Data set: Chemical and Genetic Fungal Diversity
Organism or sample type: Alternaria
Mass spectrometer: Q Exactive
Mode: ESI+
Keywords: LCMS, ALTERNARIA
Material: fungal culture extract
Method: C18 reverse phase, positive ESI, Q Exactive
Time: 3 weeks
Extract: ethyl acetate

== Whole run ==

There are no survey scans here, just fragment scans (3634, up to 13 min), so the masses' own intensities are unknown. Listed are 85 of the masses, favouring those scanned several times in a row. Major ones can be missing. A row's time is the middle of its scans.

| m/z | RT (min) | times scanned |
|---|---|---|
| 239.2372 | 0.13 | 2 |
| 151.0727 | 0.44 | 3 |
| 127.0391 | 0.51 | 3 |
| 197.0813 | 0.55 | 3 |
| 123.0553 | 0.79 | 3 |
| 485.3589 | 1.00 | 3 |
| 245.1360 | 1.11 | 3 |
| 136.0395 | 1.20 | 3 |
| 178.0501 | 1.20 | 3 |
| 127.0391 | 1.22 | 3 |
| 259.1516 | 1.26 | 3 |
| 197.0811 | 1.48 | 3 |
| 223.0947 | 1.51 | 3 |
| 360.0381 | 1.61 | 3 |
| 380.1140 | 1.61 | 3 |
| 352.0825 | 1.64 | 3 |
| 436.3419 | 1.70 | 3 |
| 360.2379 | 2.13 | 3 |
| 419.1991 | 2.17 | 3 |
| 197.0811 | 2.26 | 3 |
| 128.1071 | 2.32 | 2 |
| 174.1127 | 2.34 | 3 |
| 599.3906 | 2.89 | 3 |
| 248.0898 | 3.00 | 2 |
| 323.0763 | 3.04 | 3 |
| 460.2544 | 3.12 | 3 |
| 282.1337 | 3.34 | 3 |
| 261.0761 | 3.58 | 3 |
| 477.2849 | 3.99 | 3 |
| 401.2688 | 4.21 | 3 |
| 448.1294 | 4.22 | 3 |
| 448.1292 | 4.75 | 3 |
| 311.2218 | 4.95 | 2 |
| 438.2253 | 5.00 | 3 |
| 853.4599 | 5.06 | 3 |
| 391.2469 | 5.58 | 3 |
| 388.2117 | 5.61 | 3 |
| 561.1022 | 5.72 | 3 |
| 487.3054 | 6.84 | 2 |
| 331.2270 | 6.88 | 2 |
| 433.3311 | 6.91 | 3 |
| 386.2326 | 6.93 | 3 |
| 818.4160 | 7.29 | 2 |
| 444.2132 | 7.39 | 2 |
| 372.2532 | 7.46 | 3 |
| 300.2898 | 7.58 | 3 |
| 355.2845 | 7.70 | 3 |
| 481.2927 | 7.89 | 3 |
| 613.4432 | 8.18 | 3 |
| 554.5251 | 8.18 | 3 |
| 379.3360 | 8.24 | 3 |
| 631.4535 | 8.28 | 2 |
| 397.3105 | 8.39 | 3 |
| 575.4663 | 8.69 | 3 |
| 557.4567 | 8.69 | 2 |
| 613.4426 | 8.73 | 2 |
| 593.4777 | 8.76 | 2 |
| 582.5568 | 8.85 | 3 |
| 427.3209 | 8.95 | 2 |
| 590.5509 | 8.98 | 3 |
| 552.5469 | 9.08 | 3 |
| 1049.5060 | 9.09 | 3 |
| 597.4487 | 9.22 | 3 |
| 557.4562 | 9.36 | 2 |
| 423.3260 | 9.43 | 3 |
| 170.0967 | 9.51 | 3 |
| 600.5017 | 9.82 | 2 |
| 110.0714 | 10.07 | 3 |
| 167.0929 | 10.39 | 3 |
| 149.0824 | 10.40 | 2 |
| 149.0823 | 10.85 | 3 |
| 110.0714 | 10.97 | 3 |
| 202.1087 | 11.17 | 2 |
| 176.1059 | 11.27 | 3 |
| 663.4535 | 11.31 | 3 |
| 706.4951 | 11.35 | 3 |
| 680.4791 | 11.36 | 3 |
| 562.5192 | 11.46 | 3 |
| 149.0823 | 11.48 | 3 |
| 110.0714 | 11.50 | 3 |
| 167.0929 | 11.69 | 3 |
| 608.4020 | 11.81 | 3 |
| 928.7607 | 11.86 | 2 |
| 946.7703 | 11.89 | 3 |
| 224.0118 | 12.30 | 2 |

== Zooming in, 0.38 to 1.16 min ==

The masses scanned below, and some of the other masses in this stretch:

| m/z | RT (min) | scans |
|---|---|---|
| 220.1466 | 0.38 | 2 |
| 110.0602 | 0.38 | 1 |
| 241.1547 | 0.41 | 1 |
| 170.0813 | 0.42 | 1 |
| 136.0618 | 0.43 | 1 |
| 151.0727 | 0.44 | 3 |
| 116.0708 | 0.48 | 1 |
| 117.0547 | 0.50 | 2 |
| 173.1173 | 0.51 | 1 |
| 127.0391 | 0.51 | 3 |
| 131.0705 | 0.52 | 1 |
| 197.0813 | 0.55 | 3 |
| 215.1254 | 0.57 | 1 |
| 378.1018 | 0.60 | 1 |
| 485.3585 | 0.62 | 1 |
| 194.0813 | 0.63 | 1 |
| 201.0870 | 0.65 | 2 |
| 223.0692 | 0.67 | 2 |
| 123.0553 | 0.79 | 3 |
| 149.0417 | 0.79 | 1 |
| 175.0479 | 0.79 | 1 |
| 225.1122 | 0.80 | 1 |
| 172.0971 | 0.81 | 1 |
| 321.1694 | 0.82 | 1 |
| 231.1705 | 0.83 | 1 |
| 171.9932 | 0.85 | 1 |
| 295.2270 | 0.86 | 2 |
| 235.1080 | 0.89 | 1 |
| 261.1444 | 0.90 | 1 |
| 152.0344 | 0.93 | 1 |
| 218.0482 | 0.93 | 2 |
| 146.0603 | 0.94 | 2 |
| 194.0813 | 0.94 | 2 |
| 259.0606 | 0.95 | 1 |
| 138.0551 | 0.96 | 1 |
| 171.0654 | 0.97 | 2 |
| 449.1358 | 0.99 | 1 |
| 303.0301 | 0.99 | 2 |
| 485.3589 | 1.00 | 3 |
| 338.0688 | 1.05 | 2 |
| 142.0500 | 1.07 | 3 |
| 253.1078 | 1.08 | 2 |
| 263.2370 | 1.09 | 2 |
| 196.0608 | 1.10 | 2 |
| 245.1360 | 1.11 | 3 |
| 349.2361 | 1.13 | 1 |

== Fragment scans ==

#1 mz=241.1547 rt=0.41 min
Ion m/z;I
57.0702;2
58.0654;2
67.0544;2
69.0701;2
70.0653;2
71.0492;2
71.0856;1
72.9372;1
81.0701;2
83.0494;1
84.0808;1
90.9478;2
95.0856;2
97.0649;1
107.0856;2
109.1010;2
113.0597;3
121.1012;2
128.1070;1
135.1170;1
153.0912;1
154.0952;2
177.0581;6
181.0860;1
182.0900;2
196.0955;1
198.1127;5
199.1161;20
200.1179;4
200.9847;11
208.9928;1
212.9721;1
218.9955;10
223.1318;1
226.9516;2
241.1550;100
Tentative composition C12H21N2O3+.

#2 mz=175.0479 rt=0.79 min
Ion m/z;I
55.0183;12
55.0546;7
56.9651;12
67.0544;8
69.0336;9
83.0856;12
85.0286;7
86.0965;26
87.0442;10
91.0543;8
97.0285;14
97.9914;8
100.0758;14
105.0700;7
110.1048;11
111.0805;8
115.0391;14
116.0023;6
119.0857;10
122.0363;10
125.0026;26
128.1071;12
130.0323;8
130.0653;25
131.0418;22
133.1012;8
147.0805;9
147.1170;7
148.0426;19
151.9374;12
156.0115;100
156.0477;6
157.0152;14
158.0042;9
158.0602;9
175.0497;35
Fragments with one fitting formula: 115.0391 C5H7O3+, 97.0285 C5H5O2+, 85.0286 C4H5O2+, 69.0336 C4H5O+, 67.0544 C5H7+, 55.0546 C4H7+, 55.0183 C3H3O+.

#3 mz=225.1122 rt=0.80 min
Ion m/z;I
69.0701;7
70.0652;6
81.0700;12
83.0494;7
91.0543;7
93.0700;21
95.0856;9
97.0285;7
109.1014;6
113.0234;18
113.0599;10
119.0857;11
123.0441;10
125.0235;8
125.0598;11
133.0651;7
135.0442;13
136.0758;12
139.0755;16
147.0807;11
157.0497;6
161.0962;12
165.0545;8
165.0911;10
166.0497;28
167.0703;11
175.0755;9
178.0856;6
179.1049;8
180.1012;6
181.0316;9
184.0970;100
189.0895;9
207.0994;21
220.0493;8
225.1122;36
C12H17O4+; most likely C12H16O4 as [M+H]+. No structure assigned.

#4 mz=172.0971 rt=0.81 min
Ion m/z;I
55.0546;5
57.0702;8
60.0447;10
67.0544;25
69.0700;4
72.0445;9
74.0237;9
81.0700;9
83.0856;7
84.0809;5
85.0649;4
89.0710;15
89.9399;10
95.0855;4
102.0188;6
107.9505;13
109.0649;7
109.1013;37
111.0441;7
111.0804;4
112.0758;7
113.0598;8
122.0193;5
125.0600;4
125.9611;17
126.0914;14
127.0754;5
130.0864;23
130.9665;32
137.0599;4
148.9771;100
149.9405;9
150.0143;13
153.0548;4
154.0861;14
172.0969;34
Tentative composition C8H14NO3+. Some main peaks are unassigned, so the spectrum may be mixed.

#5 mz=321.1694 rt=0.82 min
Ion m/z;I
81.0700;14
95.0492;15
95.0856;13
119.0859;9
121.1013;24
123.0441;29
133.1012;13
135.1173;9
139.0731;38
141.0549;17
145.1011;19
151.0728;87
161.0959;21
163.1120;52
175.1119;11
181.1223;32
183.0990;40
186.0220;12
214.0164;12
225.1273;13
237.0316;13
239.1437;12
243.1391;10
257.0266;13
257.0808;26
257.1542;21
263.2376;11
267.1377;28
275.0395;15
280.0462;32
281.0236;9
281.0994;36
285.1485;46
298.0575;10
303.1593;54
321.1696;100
Composition C18H25O5+; not identified further. A better scan would help confirm this. Confidence 0.96.
Ranked candidates for C18H24O5 [M+H]+:
- Tricycloalternarene a, CC(CCC(=O)O)C1=CCC2(C)OC3=C(CC12)C(=O)C(O)CC3, p=0.13
- a Zearalenol, CC1CCCC(O)CCCC=Cc2cc(O)cc(O)c2C(=O)O1, p=0.08
- Tricycloalternarene L, CC(CCC(=O)O)C1=CCC2(C)OC3=C(CC12)C(=O)CCC3O, p=0.05
- something else, p=0.74
Peak assignments:
- 81.0700 = C6H9+
- 95.0492 = C6H7O+
- 95.0856 = C7H11+
- 119.0859 = C9H11+
- 123.0441 = C7H7O2+
- 133.1012 = C10H13+
- 135.1173 = C10H15+
- 141.0549 = C7H9O3+
- 145.1011 = C11H13+
- 161.0959 = C11H13O+
- 163.1120 = C11H15O+
- 175.1119 = C12H15O+
- 181.1223 = C11H17O2+
- 225.1273 = C16H17O+
- 239.1437 = C17H19O+
- 243.1391 = C16H19O2+
- 257.1542 = C17H21O2+
- 267.1377 = C18H19O2+
- 285.1485 = C18H21O3+
- 303.1593 = C18H23O4+
- 321.1696 = C18H25O5+ precursor

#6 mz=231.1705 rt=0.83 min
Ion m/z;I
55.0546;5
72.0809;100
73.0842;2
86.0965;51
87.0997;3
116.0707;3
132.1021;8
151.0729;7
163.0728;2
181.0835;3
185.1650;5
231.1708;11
C11H23N2O3+; most likely C11H22N2O3 as [M+H]+. No structure assigned. Confidence 1.00. Likely class: Carboxylic acids and derivatives.
Ranked candidates for C11H22N2O3 [M+H]+:
- Valylleucine, CC(C)CC(NC(=O)C(N)C(C)C)C(=O)O, p=0.14
- ValylIsoleucine, CCC(C)C(NC(=O)C(N)C(C)C)C(=O)O, p=0.06
- something else, p=0.80
Peak assignments:
- 55.0546 = C4H7+
- 72.0809 = C4H10N+
- 86.0965 = C5H12N+
- 132.1021 = C6H14NO2+
- 185.1650 = C10H21N2O+
- 231.1708 = C11H23N2O3+ precursor

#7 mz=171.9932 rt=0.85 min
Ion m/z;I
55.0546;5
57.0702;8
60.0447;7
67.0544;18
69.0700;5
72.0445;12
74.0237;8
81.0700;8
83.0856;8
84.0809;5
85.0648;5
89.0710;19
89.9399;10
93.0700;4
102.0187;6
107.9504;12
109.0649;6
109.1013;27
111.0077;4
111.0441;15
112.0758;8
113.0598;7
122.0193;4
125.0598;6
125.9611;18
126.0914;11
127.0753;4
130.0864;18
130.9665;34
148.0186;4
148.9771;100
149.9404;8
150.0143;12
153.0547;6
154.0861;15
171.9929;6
Reads as iron adduct ion (FeC4H8N2O2+). A better scan would help confirm this. Confidence 0.69.

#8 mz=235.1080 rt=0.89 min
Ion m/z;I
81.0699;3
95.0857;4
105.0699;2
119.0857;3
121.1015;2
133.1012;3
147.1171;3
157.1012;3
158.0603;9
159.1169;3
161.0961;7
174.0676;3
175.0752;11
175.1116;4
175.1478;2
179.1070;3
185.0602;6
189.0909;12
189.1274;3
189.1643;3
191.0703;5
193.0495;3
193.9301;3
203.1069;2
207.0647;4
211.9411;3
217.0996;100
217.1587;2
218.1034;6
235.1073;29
Tentative composition C12H15N2O3+. A better scan would help confirm this.

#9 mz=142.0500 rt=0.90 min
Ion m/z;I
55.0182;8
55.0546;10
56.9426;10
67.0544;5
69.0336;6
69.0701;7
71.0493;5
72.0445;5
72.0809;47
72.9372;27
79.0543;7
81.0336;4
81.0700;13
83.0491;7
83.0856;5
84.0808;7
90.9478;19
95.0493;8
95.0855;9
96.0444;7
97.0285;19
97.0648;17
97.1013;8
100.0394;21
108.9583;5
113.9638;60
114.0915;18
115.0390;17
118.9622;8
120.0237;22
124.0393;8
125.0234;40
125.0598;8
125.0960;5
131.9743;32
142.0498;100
Composition C6H8NO3+; not identified further. A better scan would help confirm this.

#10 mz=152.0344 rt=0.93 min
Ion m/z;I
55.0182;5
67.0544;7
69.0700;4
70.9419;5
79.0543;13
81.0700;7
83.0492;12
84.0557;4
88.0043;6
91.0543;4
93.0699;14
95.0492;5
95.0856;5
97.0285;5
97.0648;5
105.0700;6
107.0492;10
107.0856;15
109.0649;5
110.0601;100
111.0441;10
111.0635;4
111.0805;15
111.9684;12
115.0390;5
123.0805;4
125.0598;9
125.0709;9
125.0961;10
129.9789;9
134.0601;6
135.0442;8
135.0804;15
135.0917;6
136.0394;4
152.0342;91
Fragments with one fitting formula: 97.0285 C5H5O2+, 55.0182 C3H3O+.

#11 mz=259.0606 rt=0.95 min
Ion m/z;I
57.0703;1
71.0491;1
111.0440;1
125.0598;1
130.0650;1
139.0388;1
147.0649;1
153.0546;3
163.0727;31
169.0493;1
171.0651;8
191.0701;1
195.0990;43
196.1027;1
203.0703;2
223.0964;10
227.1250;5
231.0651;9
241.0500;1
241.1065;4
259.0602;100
Composition C14H11O5+; not identified further. A better scan would help confirm this.

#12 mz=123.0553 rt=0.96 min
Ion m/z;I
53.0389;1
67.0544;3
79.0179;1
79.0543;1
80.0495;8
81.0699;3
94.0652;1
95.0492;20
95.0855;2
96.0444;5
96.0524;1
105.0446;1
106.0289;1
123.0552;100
Composition C6H7N2O+; not identified further.

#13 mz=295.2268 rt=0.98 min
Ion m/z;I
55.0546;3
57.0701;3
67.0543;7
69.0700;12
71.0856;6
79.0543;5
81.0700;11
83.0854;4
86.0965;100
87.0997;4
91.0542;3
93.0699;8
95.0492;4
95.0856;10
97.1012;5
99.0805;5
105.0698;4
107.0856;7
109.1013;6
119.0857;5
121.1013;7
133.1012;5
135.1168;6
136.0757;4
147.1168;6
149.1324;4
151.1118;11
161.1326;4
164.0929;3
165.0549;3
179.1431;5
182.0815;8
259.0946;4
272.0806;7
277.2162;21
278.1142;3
Losses from the precursor: H2O to 277.2162. Fragments with one fitting formula: 151.1118 C10H15O+, 147.1168 C11H15+, 135.1168 C10H15+, 133.1012 C10H13+, 109.1013 C8H13+, 107.0856 C8H11+, 99.0805 C6H11O+, 97.1012 C7H13+, 95.0856 C7H11+, 93.0699 C7H9+, 86.0965 C5H12N+, 81.0700 C6H9+, 79.0543 C6H7+, 71.0856 C5H11+, 69.0700 C5H9+, 67.0543 C5H7+.

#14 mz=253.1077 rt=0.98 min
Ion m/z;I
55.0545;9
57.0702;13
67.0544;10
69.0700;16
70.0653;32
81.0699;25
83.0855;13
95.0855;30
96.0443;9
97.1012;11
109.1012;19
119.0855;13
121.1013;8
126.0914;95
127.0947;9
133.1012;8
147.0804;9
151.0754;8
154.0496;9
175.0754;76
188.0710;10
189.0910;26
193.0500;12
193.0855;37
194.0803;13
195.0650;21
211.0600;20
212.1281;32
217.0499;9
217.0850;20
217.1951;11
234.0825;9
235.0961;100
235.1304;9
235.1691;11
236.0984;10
Losses from the precursor: H2O to 235.0961, C3H6 to 211.0600, C2H4O2 to 193.0855, CH2O2 + H2O to 189.0910. Fragments with one fitting formula: 151.0754 C9H11O2+, 133.1012 C10H13+, 119.0855 C9H11+, 109.1012 C8H13+, 97.1012 C7H13+, 96.0443 C5H6NO+, 95.0855 C7H11+, 83.0855 C6H11+, 81.0699 C6H9+, 70.0653 C4H8N+, 69.0700 C5H9+, 67.0544 C5H7+, 57.0702 C4H9+, 55.0545 C4H7+.

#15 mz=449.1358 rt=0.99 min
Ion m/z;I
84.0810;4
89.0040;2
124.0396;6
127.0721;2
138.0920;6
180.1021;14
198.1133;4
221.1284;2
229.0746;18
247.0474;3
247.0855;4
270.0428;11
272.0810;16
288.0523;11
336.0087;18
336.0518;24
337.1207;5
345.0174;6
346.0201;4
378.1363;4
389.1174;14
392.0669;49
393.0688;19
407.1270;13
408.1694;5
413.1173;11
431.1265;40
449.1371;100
Losses from the precursor: H2O to 431.1265. Fragments with one fitting formula: 124.0396 C6H6NO2+, 84.0810 C5H10N+.

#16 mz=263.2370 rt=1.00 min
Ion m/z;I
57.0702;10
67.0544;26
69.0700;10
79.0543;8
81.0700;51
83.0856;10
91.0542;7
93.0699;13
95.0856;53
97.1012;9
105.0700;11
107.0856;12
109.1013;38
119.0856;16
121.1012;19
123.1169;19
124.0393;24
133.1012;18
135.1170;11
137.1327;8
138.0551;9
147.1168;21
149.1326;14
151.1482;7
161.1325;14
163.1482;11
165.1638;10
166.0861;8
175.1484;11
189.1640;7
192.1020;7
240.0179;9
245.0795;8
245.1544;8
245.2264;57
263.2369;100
Composition C18H31O+; not identified further. Confidence 1.00. Likely class: Fatty Acyls.
Peak assignments:
- 57.0702 = C4H9+
- 67.0544 = C5H7+
- 69.0700 = C5H9+
- 79.0543 = C6H7+
- 81.0700 = C6H9+
- 83.0856 = C6H11+
- 91.0542 = C7H7+
- 93.0699 = C7H9+
- 95.0856 = C7H11+
- 97.1012 = C7H13+
- 105.0700 = C8H9+
- 107.0856 = C8H11+
- 109.1013 = C8H13+
- 119.0856 = C9H11+
- 123.1169 = C9H15+
- 133.1012 = C10H13+
- 135.1170 = C10H15+
- 137.1327 = C10H17+
- 147.1168 = C11H15+
- 149.1326 = C11H17+
- 151.1482 = C11H19+
- 161.1325 = C12H17+
- 163.1482 = C12H19+
- 165.1638 = C12H21+
- 175.1484 = C13H19+
- 189.1640 = C14H21+
- 245.2264 = C18H29+
- 263.2369 = C18H31O+ precursor

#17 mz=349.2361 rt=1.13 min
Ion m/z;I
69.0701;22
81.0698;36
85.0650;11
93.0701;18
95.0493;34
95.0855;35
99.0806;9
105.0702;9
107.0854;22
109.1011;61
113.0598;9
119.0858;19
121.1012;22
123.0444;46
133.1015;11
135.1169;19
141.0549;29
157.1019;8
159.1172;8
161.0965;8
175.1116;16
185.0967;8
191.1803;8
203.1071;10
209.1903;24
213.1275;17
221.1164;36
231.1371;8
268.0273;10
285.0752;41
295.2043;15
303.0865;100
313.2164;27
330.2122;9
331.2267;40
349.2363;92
Composition C21H33O4+; not identified further. Confidence 1.00. Likely class: Prenol lipids.
Peak assignments:
- 69.0701 = C5H9+
- 81.0698 = C6H9+
- 85.0650 = C5H9O+
- 93.0701 = C7H9+
- 95.0493 = C6H7O+
- 95.0855 = C7H11+
- 99.0806 = C6H11O+
- 105.0702 = C8H9+
- 107.0854 = C8H11+
- 109.1011 = C8H13+
- 113.0598 = C6H9O2+
- 119.0858 = C9H11+
- 123.0444 = C7H7O2+
- 133.1015 = C10H13+
- 135.1169 = C10H15+
- 141.0549 = C7H9O3+
- 157.1019 = C12H13+
- 159.1172 = C12H15+
- 161.0965 = C11H13O+
- 175.1116 = C12H15O+
- 185.0967 = C13H13O+
- 191.1803 = C14H23+
- 203.1071 = C13H15O2+
- 209.1903 = C14H25O+
- 221.1164 = C13H17O3+
- 313.2164 = C21H29O2+
- 331.2267 = C21H31O3+
- 349.2363 = C21H33O4+ precursor

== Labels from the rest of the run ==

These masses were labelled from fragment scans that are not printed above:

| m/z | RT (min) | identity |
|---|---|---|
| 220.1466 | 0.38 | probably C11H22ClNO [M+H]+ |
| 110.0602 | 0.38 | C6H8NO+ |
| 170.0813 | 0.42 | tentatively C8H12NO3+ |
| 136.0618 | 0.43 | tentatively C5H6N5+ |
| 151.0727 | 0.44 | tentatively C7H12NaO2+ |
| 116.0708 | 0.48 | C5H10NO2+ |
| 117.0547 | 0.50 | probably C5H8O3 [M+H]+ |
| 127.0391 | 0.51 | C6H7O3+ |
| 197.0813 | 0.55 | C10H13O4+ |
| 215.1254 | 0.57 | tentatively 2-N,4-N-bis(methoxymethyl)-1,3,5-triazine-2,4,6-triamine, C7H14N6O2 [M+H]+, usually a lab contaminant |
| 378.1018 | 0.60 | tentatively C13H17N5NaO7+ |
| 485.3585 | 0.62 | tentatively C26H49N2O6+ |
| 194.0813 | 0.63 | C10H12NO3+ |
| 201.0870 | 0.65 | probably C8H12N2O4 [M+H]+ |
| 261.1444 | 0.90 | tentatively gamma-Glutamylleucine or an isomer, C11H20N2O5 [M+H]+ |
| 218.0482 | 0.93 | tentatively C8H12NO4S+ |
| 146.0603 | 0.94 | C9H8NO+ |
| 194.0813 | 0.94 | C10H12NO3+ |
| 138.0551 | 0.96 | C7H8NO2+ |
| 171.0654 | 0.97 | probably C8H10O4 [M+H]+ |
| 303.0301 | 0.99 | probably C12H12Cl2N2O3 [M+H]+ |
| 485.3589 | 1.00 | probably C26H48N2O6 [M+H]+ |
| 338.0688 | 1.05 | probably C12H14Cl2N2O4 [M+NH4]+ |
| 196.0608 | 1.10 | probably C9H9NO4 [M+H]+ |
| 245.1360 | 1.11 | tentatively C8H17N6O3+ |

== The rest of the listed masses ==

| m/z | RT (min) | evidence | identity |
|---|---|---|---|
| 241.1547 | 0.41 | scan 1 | tentatively C12H21N2O3+ |
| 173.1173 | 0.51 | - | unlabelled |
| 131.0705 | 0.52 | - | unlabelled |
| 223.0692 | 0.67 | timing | probably [M+Na]+ of the molecule that gives 201.0870 (C8H12N2O4) |
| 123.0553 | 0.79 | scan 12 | probably C6H7N2O+ |
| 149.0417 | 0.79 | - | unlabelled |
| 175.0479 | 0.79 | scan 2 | unlabelled |
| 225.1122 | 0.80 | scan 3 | probably C12H16O4 [M+H]+ |
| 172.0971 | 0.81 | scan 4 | tentatively C8H14NO3+ (the spectrum may be mixed) |
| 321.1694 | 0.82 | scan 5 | probably C18H25O5+ |
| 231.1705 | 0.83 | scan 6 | probably C11H22N2O3 [M+H]+ |
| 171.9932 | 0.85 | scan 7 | probably an iron adduct ion |
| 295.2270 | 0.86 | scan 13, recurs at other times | unlabelled (perhaps background, or a peak's tail) |
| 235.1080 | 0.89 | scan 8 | tentatively C12H15N2O3+ |
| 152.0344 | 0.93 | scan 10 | unlabelled |
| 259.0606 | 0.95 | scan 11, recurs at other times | probably C14H11O5+ (perhaps background, or a peak's tail) |
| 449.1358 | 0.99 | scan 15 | unlabelled |
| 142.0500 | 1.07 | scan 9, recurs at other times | probably C6H8NO3+ (perhaps background, or a peak's tail) |
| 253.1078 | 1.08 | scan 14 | unlabelled |
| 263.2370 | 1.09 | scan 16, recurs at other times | C18H31O+ (perhaps background, or a peak's tail) |
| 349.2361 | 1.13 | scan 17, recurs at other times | C21H33O4+ (perhaps background, or a peak's tail) |

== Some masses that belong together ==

- At 0.65 min, 2 masses probably come from one molecule, C8H12N2O4: 201.0870 [M+H]+ and 223.0692 [M+Na]+.